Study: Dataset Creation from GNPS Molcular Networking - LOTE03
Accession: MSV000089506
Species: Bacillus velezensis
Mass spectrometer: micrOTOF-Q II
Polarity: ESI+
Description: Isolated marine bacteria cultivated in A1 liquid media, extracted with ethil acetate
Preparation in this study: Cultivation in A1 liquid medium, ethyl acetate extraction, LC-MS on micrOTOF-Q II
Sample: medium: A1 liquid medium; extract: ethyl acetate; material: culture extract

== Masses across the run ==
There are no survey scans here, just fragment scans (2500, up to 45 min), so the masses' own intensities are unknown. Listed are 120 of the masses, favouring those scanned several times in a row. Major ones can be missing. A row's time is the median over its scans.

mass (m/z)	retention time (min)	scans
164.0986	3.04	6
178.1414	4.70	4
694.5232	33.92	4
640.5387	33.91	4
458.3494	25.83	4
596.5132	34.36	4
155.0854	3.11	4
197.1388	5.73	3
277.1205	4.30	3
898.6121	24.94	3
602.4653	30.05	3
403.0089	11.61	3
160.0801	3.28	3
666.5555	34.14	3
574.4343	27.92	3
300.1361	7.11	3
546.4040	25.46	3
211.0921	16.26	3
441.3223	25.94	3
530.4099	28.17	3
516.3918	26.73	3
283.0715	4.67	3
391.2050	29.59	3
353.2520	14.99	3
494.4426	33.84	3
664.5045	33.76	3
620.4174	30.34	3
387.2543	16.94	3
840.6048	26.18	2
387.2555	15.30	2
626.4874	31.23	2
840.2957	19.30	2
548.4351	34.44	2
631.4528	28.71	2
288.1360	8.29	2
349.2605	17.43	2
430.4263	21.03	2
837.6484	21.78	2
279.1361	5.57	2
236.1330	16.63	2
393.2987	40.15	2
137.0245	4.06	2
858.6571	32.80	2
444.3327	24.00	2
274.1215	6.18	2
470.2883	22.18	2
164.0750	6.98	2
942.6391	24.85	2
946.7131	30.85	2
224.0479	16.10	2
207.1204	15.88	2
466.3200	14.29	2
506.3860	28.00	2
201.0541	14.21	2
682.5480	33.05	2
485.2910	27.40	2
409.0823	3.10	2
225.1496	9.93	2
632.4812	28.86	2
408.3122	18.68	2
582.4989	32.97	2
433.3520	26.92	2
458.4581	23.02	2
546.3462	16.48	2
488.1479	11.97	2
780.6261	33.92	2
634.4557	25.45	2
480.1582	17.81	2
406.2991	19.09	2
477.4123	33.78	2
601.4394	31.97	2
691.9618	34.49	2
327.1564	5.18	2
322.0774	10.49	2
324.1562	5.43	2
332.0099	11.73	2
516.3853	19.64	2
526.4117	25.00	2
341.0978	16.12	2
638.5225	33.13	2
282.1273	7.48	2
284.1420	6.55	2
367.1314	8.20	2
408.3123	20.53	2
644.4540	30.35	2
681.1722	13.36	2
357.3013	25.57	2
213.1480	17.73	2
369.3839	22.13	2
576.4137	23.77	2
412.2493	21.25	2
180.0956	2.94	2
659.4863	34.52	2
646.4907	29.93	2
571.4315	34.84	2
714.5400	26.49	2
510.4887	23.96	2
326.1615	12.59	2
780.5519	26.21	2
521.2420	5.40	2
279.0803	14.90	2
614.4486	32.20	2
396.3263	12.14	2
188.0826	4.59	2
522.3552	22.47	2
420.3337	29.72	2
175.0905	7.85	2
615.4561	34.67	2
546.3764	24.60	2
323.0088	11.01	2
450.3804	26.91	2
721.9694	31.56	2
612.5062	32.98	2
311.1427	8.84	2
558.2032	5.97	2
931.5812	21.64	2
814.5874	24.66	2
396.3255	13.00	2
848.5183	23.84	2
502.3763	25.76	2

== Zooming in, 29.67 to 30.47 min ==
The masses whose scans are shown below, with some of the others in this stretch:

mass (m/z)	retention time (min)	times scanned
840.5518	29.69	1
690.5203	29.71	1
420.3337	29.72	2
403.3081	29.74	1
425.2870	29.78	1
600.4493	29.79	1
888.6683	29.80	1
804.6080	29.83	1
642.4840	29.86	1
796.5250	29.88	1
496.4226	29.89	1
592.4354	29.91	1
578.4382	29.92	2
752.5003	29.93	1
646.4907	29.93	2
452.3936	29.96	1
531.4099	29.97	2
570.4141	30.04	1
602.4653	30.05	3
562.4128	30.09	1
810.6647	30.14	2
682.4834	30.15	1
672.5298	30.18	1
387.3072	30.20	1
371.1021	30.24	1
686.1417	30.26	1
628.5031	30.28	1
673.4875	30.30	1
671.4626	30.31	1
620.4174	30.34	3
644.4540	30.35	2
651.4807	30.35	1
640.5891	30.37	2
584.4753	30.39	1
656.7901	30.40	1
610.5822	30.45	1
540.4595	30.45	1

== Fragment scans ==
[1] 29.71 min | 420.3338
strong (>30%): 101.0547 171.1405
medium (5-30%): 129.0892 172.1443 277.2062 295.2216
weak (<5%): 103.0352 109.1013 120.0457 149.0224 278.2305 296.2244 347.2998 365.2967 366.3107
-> Ion formula probably C22H46NO6+. Much of the strong signal is not assigned to this ion.

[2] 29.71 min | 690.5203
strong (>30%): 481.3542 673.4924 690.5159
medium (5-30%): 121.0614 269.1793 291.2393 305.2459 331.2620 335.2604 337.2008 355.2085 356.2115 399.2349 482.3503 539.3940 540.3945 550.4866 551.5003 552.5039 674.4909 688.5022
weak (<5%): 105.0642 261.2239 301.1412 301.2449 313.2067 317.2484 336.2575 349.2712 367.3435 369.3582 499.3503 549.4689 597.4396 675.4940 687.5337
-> Ion formula probably C37H72NO10+.
Assigned peaks: m/z 269.1793 C18H23NO+•; m/z 305.2459 C20H33O2+; m/z 317.2484 C21H33O2+; m/z 331.2620 C22H35O2+; m/z 335.2604 C21H35O3+; m/z 337.2008 C19H29O5+; m/z 355.2085 C26H27O+; m/z 499.3503 C24H51O10+; m/z 549.4689 C31H65O7+; m/z 550.4866 C34H64NO4+; m/z 551.5003 C35H67O4+; m/z 597.4396 C34H61O8+; m/z 673.4924 C37H69O10+ (NH3 lost); m/z 690.5159 C37H72NO10+ precursor

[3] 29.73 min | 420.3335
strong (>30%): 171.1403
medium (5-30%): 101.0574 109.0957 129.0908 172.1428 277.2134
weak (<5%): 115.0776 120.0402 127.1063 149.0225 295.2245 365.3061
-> Ion formula probably C22H46NO6+. Much of the strong signal is not assigned to this ion.

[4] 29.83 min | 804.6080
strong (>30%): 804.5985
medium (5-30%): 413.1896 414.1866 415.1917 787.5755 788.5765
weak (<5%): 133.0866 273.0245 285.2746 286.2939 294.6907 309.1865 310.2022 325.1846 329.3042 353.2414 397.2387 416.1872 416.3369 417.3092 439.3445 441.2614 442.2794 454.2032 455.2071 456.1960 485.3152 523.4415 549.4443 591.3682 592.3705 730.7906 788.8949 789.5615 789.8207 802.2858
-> Ion formula probably C40H86NO14+.

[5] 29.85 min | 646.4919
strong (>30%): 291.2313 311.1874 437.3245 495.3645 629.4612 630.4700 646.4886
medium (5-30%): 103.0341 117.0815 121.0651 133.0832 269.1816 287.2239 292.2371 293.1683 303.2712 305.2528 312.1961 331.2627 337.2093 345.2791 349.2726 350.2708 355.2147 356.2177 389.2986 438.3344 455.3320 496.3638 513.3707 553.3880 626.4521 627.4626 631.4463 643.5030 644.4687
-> Ion formula probably C35H68NO9+.
Assigned peaks: m/z 121.0651 C8H9O+; m/z 287.2239 C16H31O4+; m/z 291.2313 C19H31O2+; m/z 311.1874 C17H27O5+; m/z 312.1961 C20H26NO2+; m/z 331.2627 C22H35O2+; m/z 345.2791 C23H37O2+; m/z 349.2726 C22H37O3+; m/z 350.2708 C21H36NO3+; m/z 438.3344 C26H46O5+•; m/z 513.3707 C28H51NO7+•; m/z 629.4612 C35H65O9+ (NH3 lost); m/z 646.4886 C35H68NO9+ precursor

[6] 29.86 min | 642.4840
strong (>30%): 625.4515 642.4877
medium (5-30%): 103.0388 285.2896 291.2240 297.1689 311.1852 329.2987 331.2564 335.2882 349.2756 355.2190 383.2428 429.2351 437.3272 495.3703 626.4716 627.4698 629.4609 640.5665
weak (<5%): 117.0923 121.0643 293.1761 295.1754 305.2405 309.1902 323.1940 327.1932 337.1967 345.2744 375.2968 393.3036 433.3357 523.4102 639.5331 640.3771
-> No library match. No confident formula. Fragments with one fitting formula: 117.0923 C6H13O2+, 103.0388 C4H7O3+.

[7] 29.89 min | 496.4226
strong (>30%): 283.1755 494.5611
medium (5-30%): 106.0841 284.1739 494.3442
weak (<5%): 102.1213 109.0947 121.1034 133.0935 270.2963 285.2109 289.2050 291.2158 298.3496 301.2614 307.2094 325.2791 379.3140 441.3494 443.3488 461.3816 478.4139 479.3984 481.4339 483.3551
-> Likely formula C26H54O7 ([M+NH4]+, ion C26H58NO7+). Likely class: Organooxygen compounds.
Assigned peaks: m/z 283.1755 C12H27O7+
Chance of each structure for C26H54O7 [M+NH4]+: 0.42 3,6,9,12,15,18-Hexaoxadotriacontan-1-ol, CCCCCCCCCCCCCCOCCOCCOCCOCCOCCOCCO; 0.58 not listed

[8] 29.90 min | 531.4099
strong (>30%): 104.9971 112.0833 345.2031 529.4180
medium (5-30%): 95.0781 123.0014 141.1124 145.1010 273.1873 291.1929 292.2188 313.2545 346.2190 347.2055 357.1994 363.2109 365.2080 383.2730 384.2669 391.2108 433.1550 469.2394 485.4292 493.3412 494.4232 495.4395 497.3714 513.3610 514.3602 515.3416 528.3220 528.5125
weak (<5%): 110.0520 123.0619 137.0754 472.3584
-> [M+H]+ of C30H58O5S; probably CCCCCCCCCCCCOC(=O)CCSCCC(=O)OCCCCCCC(O)CCCCC or a near isomer.

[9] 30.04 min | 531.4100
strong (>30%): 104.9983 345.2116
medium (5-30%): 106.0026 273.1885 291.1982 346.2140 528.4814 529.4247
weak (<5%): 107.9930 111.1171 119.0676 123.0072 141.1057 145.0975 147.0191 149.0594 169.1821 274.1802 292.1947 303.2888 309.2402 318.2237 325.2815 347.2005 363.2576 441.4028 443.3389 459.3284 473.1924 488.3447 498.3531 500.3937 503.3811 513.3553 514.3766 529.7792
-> [M+H]+ of C30H58O5S; probably CCCCCCCCCCCCOC(=O)CCSCCC(=O)OCCCCCCC(O)CCCCC or a near isomer.
Assigned peaks: m/z 273.1885 C15H29O2S+; m/z 291.1982 C15H31O3S+; m/z 345.2116 C18H33O4S+
Chance of each structure for C30H58O5S [M+H]+: 0.19 CCCCCCCCCCCCOC(=O)CCSCCC(=O)OCCCCCCC(O)CCCCC; 0.18 Didodecyl 3,3'-sulphinylbispropionate, CCCCCCCCCCCCOC(=O)CC[S+]([O-])CCC(=O)OCCCCCCCCCCCC; 0.63 not listed

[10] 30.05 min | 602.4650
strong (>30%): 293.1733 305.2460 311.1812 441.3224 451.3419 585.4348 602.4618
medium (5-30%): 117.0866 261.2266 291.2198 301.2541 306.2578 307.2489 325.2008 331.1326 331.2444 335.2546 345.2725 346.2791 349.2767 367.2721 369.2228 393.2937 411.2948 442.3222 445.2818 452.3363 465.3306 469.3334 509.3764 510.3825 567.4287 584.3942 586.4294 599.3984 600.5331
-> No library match. No confident formula. Mass differences fit NH3 to 585.4348, H2O + NH3 to 567.4287.

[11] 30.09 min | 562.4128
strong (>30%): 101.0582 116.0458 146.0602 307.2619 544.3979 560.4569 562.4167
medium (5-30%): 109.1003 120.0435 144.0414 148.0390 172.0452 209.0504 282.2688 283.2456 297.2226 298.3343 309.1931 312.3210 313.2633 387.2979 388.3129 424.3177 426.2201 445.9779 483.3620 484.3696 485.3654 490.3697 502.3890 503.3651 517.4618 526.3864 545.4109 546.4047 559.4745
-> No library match. No confident formula. Mass differences fit H2O to 544.3979, C2H4O2 to 502.3890.

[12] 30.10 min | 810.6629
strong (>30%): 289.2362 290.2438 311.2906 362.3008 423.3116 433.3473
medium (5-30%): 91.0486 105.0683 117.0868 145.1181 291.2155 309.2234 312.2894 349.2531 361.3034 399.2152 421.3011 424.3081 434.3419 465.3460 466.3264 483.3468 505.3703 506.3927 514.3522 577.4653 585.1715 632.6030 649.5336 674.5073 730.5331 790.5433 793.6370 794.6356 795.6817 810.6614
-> Ion formula probably C51H88NO6+.
Assigned peaks: m/z 289.2362 C16H33O4+; m/z 291.2155 C15H31O5+; m/z 309.2234 C22H29O+; m/z 312.2894 C19H38NO2+; m/z 349.2531 C25H33O+; m/z 399.2152 C24H31O5+; m/z 421.3011 C28H39NO2+•; m/z 423.3116 C25H43O5+; m/z 424.3081 C24H42NO5+; m/z 433.3473 C31H45O+; m/z 434.3419 C30H44NO+; m/z 465.3460 C27H47NO5+•; m/z 466.3264 C27H46O6+•; m/z 483.3468 C31H47O4+; m/z 514.3522 C31H48NO5+; m/z 577.4653 C39H61O3+; m/z 632.6030 C41H78NO3+; m/z 649.5336 C39H71NO6+•; m/z 793.6370 C51H85O6+ (NH3 lost); m/z 794.6356 C50H84NO6+ (CH4 lost); m/z 810.6614 C51H88NO6+ precursor

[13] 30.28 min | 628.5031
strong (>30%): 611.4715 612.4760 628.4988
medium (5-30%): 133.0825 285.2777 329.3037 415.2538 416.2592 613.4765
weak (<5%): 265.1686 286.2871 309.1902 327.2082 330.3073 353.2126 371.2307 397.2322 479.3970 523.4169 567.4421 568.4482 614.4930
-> [M+NH4]+ of C32H66O10; a weak lead is CCCCCCCCCCCCCCOCCOCCOCCOCCOCCOCCOCCOCCOCCO or something close to it.
Assigned peaks: m/z 285.2777 C18H37O2+; m/z 329.3037 C20H41O3+; m/z 371.2307 C16H35O9+; m/z 415.2538 C18H39O10+; m/z 611.4715 C32H67O10+ (NH3 lost); m/z 628.4988 C32H70NO10+ precursor

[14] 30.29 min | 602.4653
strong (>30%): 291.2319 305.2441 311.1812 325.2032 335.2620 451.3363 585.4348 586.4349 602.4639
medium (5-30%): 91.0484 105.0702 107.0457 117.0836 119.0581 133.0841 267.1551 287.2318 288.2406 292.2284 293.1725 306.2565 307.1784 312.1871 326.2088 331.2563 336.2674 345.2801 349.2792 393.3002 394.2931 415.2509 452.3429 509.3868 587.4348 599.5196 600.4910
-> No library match. No confident formula. Mass differences fit NH3 to 585.4348. Fragments with one fitting formula: 105.0702 C8H9+.

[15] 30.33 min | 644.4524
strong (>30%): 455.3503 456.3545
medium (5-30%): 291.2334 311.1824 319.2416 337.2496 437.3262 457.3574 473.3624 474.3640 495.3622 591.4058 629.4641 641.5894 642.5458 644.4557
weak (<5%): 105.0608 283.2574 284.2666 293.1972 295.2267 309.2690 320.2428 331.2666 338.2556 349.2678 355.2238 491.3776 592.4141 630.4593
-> Likely formula C38H58O7 ([M+NH4]+, ion C38H62NO7+).
Assigned peaks: m/z 291.2334 C19H31O2+; m/z 319.2416 C24H31+; m/z 437.3262 C26H45O5+; m/z 455.3503 C30H47O3+; m/z 473.3624 C30H49O4+; m/z 495.3622 C36H47O+; m/z 591.4058 C38H55O5+ (2 H2O + NH3 lost); m/z 644.4557 C38H62NO7+ precursor

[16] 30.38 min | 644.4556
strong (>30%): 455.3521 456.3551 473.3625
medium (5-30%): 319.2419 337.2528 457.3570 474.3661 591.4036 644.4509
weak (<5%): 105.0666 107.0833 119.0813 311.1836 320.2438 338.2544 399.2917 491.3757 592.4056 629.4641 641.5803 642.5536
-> Likely formula C38H58O7 ([M+NH4]+, ion C38H62NO7+).
Assigned peaks: m/z 319.2419 C24H31+; m/z 337.2528 C24H33O+; m/z 455.3521 C30H47O3+; m/z 473.3625 C30H49O4+; m/z 591.4036 C38H55O5+ (2 H2O + NH3 lost); m/z 644.4509 C38H62NO7+ precursor

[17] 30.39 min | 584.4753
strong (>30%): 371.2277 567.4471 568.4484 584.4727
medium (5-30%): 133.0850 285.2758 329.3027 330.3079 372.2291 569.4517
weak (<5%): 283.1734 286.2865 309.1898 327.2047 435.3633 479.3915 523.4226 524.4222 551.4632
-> [M+NH4]+ of C30H62O9; a weak lead is CCCCCCCCCCCCCCOCCOCCOCCOCCOCCOCCOCCOCCO or something close to it.
Assigned peaks: m/z 133.0850 C6H13O3+; m/z 283.1734 C12H27O7+; m/z 309.1898 C14H29O7+; m/z 371.2277 C16H35O9+; m/z 479.3915 C26H55O7+; m/z 523.4226 C28H59O8+ (C2H7NO lost); m/z 567.4471 C30H63O9+ (NH3 lost); m/z 584.4727 C30H66NO9+ precursor

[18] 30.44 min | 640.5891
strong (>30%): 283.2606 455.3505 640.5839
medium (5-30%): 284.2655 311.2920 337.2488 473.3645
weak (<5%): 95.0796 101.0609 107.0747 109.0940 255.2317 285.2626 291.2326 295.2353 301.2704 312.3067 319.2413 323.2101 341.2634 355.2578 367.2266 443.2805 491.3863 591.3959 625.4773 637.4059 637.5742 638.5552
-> Ion formula probably C39H78NO5+. This scan alone may not settle the call.

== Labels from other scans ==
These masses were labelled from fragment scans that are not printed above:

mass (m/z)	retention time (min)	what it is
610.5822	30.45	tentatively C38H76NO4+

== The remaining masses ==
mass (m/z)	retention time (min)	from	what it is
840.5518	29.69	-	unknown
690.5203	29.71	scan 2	tentatively C37H72NO10+
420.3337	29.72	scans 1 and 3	tentatively C22H46NO6+ (the spectrum may be mixed)
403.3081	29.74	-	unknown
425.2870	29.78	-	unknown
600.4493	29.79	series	likely an ethoxylated polymer, one of a series 44.026 Da apart in neutral mass
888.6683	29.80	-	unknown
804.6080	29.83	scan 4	tentatively C40H86NO14+
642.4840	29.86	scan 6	unknown
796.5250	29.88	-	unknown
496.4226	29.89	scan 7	probably C26H54O7 [M+NH4]+, in a PEG-type series, so probably a contaminant
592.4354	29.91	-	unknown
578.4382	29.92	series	likely an ethoxylated polymer, one of a series 44.026 Da apart in neutral mass
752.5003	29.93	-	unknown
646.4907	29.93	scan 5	tentatively C35H68NO9+
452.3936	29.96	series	likely an ethoxylated polymer, one of a series 44.026 Da apart in neutral mass
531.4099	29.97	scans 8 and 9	likely CCCCCCCCCCCCOC(=O)CCSCCC(=O)OCCCCCCC(O)CCCCC or an isomer, C30H58O5S [M+H]+, usually a lab contaminant
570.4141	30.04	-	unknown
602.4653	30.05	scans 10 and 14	unknown
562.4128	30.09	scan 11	unknown
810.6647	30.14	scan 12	tentatively C51H88NO6+
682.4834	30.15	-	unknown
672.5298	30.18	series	likely an ethoxylated polymer, one of a series 44.026 Da apart in neutral mass
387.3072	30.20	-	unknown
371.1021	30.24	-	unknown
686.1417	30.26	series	likely an ethoxylated polymer, one of a series 44.026 Da apart in neutral mass
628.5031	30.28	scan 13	tentatively CCCCCCCCCCCCCCOCCOCCOCCOCCOCCOCCOCCOCCOCCO or an isomer, C32H66O10 [M+NH4]+, usually a lab contaminant
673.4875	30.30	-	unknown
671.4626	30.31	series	likely an ethoxylated polymer, one of a series 44.026 Da apart in neutral mass
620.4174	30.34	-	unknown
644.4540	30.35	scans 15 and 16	probably C38H58O7 [M+NH4]+
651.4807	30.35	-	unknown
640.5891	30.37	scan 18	tentatively C39H78NO5+
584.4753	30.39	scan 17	tentatively CCCCCCCCCCCCCCOCCOCCOCCOCCOCCOCCOCCOCCO or an isomer, C30H62O9 [M+NH4]+, usually a lab contaminant
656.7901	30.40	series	likely an ethoxylated polymer, one of a series 44.026 Da apart in neutral mass
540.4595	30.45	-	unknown